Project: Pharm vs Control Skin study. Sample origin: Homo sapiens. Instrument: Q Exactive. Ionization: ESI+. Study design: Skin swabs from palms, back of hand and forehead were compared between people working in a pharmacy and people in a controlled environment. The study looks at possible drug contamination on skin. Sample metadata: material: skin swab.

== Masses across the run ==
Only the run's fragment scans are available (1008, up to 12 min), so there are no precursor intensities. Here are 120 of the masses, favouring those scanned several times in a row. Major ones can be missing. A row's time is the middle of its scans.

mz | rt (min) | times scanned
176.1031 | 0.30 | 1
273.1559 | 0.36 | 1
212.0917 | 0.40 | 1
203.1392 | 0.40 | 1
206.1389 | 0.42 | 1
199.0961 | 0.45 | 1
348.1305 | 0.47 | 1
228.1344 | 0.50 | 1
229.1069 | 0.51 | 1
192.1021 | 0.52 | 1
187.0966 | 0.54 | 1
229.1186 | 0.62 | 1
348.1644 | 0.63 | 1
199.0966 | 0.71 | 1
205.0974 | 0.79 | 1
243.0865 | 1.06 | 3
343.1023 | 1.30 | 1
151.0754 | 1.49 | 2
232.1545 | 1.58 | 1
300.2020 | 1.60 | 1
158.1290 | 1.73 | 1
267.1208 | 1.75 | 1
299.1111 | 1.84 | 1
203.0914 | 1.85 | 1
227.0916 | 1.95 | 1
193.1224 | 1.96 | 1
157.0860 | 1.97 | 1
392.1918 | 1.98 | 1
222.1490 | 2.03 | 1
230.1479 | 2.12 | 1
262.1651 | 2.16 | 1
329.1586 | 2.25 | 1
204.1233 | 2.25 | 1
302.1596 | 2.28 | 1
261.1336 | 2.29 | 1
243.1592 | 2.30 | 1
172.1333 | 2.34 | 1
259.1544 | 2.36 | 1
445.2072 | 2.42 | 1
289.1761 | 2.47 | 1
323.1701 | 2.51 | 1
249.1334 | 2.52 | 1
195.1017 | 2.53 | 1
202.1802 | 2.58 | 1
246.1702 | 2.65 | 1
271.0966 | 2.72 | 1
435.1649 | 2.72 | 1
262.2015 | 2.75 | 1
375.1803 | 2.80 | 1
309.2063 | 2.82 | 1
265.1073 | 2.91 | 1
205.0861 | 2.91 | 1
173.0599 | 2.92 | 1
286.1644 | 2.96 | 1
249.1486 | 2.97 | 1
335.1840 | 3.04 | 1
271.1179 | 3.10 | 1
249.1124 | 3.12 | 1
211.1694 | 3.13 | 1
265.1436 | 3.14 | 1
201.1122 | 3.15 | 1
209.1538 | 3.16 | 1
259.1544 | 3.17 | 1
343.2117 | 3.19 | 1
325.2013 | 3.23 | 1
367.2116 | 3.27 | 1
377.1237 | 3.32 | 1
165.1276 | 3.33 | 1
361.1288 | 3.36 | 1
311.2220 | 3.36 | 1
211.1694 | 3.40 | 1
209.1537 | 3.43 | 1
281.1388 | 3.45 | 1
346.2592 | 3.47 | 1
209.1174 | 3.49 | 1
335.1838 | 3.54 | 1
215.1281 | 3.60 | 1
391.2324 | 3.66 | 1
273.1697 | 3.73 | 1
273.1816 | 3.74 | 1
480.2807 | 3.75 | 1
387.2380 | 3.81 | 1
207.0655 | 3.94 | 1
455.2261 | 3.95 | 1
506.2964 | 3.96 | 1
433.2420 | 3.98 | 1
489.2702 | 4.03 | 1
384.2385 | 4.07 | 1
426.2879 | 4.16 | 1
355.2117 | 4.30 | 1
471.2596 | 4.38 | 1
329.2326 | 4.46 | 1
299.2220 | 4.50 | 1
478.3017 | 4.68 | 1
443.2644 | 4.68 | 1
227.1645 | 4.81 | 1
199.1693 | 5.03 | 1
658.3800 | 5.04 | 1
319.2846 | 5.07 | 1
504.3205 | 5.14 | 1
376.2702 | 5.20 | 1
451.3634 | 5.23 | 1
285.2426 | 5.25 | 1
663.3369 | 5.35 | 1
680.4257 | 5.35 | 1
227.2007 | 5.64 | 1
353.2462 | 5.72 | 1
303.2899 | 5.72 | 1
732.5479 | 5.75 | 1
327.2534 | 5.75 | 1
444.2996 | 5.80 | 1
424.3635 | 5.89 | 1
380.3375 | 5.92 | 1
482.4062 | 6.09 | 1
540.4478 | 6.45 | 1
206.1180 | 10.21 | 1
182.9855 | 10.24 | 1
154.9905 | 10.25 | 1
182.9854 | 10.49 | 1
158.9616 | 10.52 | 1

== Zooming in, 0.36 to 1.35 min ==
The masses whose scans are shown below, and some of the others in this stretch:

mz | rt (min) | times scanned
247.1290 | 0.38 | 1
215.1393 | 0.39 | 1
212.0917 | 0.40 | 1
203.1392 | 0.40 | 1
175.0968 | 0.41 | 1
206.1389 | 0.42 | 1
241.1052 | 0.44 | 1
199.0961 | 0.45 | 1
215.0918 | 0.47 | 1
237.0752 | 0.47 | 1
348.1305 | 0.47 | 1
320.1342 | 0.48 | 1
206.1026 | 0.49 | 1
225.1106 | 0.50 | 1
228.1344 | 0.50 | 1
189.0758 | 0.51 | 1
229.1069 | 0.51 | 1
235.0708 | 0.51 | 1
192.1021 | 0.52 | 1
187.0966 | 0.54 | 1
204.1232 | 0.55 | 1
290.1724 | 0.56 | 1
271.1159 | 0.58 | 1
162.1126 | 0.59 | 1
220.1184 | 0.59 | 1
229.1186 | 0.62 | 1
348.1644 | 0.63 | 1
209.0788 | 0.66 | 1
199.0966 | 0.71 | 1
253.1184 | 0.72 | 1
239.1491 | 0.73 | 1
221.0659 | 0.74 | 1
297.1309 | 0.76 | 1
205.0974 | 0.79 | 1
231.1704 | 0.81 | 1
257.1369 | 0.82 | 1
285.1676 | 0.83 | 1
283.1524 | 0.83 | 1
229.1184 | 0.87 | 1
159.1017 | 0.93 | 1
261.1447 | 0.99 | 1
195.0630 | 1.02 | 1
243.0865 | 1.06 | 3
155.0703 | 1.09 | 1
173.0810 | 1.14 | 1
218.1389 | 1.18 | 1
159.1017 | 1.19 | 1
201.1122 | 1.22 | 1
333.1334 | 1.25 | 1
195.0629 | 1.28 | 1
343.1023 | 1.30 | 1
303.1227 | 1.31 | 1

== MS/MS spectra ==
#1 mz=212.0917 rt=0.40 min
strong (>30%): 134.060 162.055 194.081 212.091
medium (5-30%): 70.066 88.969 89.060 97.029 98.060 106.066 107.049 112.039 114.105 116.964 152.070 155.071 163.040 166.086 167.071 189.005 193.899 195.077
[M+H]+ of C10H13NO4; best candidate, uncertain: 2-amino-1-(4-hydroxy-3,5-dimethoxyphenyl)ethanone, COc1cc(C(=O)CN)cc(OC)c1O.
Candidates for C10H13NO4 [M+H]+, with the chance of each: 2-amino-1-(4-hydroxy-3,5-dimethoxyphenyl)ethanone, COc1cc(C(=O)CN)cc(OC)c1O: 51%; other: 49%
Annotated peaks: 70.066: C4H8N+; 89.060: C4H9O2+; 97.029: C5H5O2+; 98.060: C5H8NO+; 106.066: C7H8N+; 107.049: C7H7O+; 112.039: C5H6NO2+; 134.060: C8H8NO+ loss of C2H6O3; 152.070: C8H10NO2+ loss of C2H4O2; 155.071: C8H11O3+ loss of C2H3NO; 162.055: C9H8NO2+; 163.040: C9H7O3+; 166.086: C9H12NO2+ loss of CH2O2; 167.071: C9H11O3+ loss of CH3NO; 194.081: C10H12NO3+ loss of H2O; 212.091: precursor

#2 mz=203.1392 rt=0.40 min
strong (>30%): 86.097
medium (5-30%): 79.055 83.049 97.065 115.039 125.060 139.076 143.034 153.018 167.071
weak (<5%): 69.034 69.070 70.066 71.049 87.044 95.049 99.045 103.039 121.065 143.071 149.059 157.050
Ion C9H19N2O3+, likely [M+H]+ of C9H18N2O3; structure open. Likely class: Carboxylic acids and derivatives.
Annotated peaks: 69.070: C5H9+; 70.066: C4H8N+; 71.049: C4H7O+; 79.055: C6H7+; 83.049: C5H7O+; 86.097: C5H12N+; 97.065: C6H9O+; 115.039: C5H7O3+ loss of C4H12N2; 125.060: C7H9O2+; 139.076: C8H11O2+

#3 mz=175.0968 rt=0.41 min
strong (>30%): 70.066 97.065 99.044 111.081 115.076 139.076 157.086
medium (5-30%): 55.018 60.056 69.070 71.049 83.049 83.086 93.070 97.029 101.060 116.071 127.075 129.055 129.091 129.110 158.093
Mass differences fit H2O to 157.086, 2 H2O to 139.076, C2H4O2 to 115.076, CH2O2 + H2O to 111.081. Small ions: 158.093 C6H12N3O2+, 157.086 C8H13O3+, 129.091 C7H13O2+, 129.055 C6H9O3+, 127.075 C7H11O2+, 116.071 C5H10NO2+, 115.076 C6H11O2+, 111.081 C7H11O+, 101.060 C5H9O2+, 99.044 C5H7O2+, 97.065 C6H9O+, 83.086 C6H11+, 83.049 C5H7O+, 71.049 C4H7O+, 70.066 C4H8N+, 69.070 C5H9+.

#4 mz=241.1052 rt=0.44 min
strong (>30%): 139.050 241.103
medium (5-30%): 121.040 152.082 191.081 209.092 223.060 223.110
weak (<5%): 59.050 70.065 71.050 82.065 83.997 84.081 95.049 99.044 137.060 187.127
Small ions: 152.082 C7H10N3O+, 137.060 C8H9O2+, 121.040 C6H5N2O+, 99.044 C5H7O2+, 84.081 C5H10N+, 82.065 C5H8N+, 71.050 C4H7O+, 70.065 C4H8N+.

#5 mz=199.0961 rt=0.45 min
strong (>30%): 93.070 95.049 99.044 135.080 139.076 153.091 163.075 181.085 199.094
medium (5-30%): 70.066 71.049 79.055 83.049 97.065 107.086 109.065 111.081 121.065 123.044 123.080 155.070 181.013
Mass differences fit H2O to 181.085, CH2O2 to 153.091, C2H4O2 to 139.076, CH2O2 + H2O to 135.080. Small ions: 155.070 C8H11O3+, 153.091 C9H13O2+, 139.076 C8H11O2+, 135.080 C9H11O+, 123.044 C7H7O2+, 121.065 C8H9O+, 111.081 C7H11O+, 109.065 C7H9O+, 107.086 C8H11+, 99.044 C5H7O2+, 97.065 C6H9O+, 95.049 C6H7O+, 93.070 C7H9+, 83.049 C5H7O+, 79.055 C6H7+, 71.049 C4H7O+, 70.066 C4H8N+.

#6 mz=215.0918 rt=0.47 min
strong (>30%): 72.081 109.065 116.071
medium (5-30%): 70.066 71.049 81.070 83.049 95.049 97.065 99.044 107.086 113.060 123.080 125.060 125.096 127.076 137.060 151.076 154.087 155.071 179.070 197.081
Mass differences fit H2O to 197.081, 2 H2O to 179.070, CH2O2 + H2O to 151.076. Small ions: 155.071 C8H11O3+, 154.087 C8H12NO2+, 151.076 C9H11O2+, 137.060 C8H9O2+, 127.076 C7H11O2+, 125.096 C8H13O+, 125.060 C7H9O2+, 113.060 C6H9O2+, 109.065 C7H9O+, 107.086 C8H11+, 99.044 C5H7O2+, 97.065 C6H9O+, 95.049 C6H7O+, 83.049 C5H7O+, 81.070 C6H9+, 72.081 C4H10N+, 71.049 C4H7O+, 70.066 C4H8N+.

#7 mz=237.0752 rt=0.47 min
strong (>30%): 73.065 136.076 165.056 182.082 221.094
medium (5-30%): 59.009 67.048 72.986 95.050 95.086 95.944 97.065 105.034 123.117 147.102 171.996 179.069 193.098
Mass differences fit C5H8O4 to 105.034. Small ions: 97.065 C6H9O+, 73.065 C4H9O+.

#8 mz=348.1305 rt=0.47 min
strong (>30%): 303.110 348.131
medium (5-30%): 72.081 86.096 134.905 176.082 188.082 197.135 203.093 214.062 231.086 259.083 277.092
Tentative composition C15H18N5O5+.
Annotated peaks: 72.081: C4H10N+; 86.096: C5H12N+; 176.082: C9H10N3O+; 188.082: C10H10N3O+; 214.062: C11H8N3O2+; 231.086: C8H13N3O5+•; 259.083: C12H11N4O3+ loss of C3H7NO2; 303.110: C14H15N4O4+ loss of CH3NO; 348.131: precursor

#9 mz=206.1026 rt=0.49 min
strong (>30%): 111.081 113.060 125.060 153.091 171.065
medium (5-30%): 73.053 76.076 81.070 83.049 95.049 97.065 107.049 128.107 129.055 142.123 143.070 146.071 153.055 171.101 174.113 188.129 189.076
Tentative composition C8H16NO5+.
Annotated peaks: 81.070: C6H9+; 83.049: C5H7O+; 95.049: C6H7O+; 97.065: C6H9O+; 107.049: C7H7O+; 111.081: C7H11O+ loss of CH5NO4; 113.060: C6H9O2+ loss of C2H7NO3; 125.060: C7H9O2+; 129.055: C6H9O3+ loss of C2H7NO2; 143.070: C7H11O3+ loss of CH5NO2; 153.055: C8H9O3+ loss of 2 H2O + NH3; 171.065: C8H11O4+ loss of H2O + NH3; 189.076: C8H13O5+ loss of NH3

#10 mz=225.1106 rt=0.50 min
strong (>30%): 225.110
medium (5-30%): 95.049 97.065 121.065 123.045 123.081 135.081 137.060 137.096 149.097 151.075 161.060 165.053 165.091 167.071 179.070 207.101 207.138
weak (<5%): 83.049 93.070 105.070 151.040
Small ions: 167.071 C9H11O3+, 165.091 C10H13O2+, 137.096 C9H13O+, 137.060 C8H9O2+, 135.081 C9H11O+, 121.065 C8H9O+, 105.070 C8H9+, 97.065 C6H9O+, 95.049 C6H7O+, 83.049 C5H7O+.

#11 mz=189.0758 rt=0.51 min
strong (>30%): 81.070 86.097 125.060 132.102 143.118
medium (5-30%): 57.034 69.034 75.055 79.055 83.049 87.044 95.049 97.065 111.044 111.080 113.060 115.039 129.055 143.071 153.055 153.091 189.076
Mass differences fit 2 H2O to 153.055, CH2O2 + H2O to 125.060. Small ions: 143.071 C7H11O3+, 129.055 C6H9O3+, 125.060 C7H9O2+, 115.039 C5H7O3+, 113.060 C6H9O2+, 111.080 C7H11O+, 111.044 C6H7O2+, 97.065 C6H9O+, 95.049 C6H7O+, 87.044 C4H7O2+, 83.049 C5H7O+, 81.070 C6H9+, 79.055 C6H7+, 69.034 C4H5O+, 57.034 C3H5O+.

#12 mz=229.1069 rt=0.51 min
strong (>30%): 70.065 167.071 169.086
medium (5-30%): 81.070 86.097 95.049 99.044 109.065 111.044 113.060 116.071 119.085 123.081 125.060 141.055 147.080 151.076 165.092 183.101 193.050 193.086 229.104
Mass differences fit 2 H2O to 193.086, C2H4O2 to 169.086, CH2O2 + H2O to 165.092. Small ions: 169.086 C9H13O3+, 167.071 C9H11O3+, 165.092 C10H13O2+, 151.076 C9H11O2+, 141.055 C7H9O3+, 125.060 C7H9O2+, 119.085 C9H11+, 113.060 C6H9O2+, 111.044 C6H7O2+, 109.065 C7H9O+, 99.044 C5H7O2+, 95.049 C6H7O+, 86.097 C5H12N+, 81.070 C6H9+, 70.065 C4H8N+.

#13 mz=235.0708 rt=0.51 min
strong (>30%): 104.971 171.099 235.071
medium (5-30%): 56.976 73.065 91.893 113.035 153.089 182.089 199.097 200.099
Small ions: 113.035 C4H5N2O2+, 73.065 C4H9O+. Candidate ion formulas, none certain: C7H17NaO5P+ 0.09.

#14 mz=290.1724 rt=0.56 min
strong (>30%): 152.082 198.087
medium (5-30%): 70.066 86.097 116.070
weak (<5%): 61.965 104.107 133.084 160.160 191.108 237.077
Small ions: 116.070 C5H10NO2+, 86.097 C5H12N+, 70.066 C4H8N+.

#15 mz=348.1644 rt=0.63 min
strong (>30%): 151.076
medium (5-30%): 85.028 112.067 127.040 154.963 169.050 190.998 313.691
Small ions: 169.050 C8H9O4+, 151.076 C9H11O2+, 85.028 C4H5O2+.

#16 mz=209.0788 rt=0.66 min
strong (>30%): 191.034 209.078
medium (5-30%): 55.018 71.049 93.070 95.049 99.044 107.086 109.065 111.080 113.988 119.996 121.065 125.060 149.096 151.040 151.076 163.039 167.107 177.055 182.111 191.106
Composition C9H14NaO4+; not identified further. This ion alone may not settle the call.

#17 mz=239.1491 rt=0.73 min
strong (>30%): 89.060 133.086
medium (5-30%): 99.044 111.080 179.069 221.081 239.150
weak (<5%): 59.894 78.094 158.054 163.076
Likely pentaethylene glycol, OCCOCCOCCOCCOCCO (C10H22O6, [M+H]+). Likely class: Organooxygen compounds.
Candidates for C10H22O6 [M+H]+, with the chance of each: pentaethylene glycol, OCCOCCOCCOCCOCCO: 88%; other: 12%
Annotated peaks: 89.060: C4H9O2+; 99.044: C5H7O2+; 111.080: C7H11O+; 133.086: C6H13O3+; 239.150: precursor

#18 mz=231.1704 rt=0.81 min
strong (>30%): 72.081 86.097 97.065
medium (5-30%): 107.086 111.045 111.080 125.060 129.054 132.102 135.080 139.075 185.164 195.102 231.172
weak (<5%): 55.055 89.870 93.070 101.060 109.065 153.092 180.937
Tentatively ValylIsoleucine, CCC(C)C(NC(=O)C(N)C(C)C)C(=O)O or a related isomer (C11H22N2O3, [M+H]+). Likely class: Carboxylic acids and derivatives.
Annotated peaks: 55.055: C4H7+; 72.081: C4H10N+; 86.097: C5H12N+; 93.070: C7H9+; 97.065: C6H9O+; 101.060: C5H9O2+; 107.086: C8H11+; 109.065: C7H9O+; 111.045: C6H7O2+; 111.080: C7H11O+; 125.060: C7H9O2+; 129.054: C6H9O3+; 132.102: C6H14NO2+ loss of C5H9NO; 135.080: C9H11O+; 139.075: C8H11O2+; 153.092: C9H13O2+; 185.164: C10H21N2O+ loss of CH2O2; 231.172: precursor

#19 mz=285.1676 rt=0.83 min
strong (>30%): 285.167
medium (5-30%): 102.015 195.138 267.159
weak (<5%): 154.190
Tentative composition C13H26NaO5+. This scan alone may not settle the call.

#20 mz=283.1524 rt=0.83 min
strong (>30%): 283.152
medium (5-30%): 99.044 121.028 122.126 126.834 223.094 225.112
Tentative composition C13H24NaO5+. This scan alone may not settle the call.
Annotated peaks: 99.044: C5H7O2+; 121.028: C7H5O2+; 223.094: C10H16NaO4+ loss of C3H8O; 283.152: precursor

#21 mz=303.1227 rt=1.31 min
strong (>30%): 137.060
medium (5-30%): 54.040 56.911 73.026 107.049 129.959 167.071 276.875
[M+H]+ of C17H18O5; best candidate, uncertain: 1,3-bis(4-hydroxy-2-methoxyphenyl)propan-1-one, COc1cc(O)ccc1CCC(=O)c1ccc(O)cc1OC. Likely class: Linear 1,3-diarylpropanoids.
Candidates for C17H18O5 [M+H]+, with the chance of each: 1,3-bis(4-hydroxy-2-methoxyphenyl)propan-1-one, COc1cc(O)ccc1CCC(=O)c1ccc(O)cc1OC: 66%; 1,3-bis(2-hydroxy-4-methoxyphenyl)propan-1-one, COc1ccc(CCC(=O)c2ccc(OC)cc2O)c(O)c1: 3%; other: 31%
Annotated peaks: 107.049: C7H7O+; 137.060: C8H9O2+; 167.071: C9H11O3+

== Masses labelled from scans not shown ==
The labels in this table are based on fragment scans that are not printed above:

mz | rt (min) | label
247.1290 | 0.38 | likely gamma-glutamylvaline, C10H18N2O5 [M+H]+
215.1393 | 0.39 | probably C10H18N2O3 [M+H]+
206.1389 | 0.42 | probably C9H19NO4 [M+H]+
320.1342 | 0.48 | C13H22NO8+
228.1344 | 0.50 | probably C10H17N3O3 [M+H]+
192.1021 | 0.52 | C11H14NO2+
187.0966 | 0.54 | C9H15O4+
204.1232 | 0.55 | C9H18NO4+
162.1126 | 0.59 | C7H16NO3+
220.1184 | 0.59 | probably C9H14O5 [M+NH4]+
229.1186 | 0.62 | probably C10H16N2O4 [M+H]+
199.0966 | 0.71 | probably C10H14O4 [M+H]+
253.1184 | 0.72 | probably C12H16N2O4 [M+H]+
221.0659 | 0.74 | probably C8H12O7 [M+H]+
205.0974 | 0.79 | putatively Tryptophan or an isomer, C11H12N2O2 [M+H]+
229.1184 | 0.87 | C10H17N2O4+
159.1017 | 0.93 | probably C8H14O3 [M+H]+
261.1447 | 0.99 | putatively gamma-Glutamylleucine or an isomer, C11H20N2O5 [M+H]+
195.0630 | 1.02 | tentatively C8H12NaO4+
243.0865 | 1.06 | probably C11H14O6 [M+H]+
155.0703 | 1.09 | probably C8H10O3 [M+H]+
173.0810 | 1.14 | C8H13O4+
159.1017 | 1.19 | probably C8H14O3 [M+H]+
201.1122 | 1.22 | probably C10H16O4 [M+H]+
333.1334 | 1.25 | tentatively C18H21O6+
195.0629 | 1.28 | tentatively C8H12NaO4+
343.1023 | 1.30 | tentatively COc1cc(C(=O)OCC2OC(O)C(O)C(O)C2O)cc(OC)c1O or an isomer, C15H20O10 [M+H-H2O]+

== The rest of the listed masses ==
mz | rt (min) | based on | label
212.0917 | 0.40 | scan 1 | tentatively 2-amino-1-(4-hydroxy-3,5-dimethoxyphenyl)ethanone, C10H13NO4 [M+H]+
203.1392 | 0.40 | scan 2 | probably C9H18N2O3 [M+H]+
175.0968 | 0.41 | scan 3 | unassigned
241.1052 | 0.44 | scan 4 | unassigned
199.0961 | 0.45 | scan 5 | unassigned
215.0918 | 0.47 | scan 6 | unassigned
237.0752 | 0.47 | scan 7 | unassigned
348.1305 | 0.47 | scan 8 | tentatively C15H18N5O5+
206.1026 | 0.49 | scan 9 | tentatively C8H16NO5+
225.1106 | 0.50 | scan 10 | unassigned
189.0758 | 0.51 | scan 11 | unassigned
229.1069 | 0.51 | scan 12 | unassigned
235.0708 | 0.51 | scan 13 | unassigned
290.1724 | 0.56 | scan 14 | unassigned
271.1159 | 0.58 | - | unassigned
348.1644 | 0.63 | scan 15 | unassigned
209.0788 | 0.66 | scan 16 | probably C9H14NaO4+
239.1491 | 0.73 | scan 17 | likely pentaethylene glycol, C10H22O6 [M+H]+, usually a lab contaminant
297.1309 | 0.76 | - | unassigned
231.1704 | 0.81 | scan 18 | tentatively ValylIsoleucine or an isomer, C11H22N2O3 [M+H]+
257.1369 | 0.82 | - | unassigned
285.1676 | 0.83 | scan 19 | tentatively C13H26NaO5+
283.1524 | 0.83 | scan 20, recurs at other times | tentatively C13H24NaO5+ (perhaps background, or a peak's tail)
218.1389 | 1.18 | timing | probably [M+NH4]+ of the molecule that gives 201.1122 (C10H16O4)
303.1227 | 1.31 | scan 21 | tentatively 1,3-bis(4-hydroxy-2-methoxyphenyl)propan-1-one, C17H18O5 [M+H]+

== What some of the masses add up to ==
- At 1.22 min, 2 masses probably come from one molecule, C10H16O4: 201.1122 [M+H]+ and 218.1389 [M+NH4]+.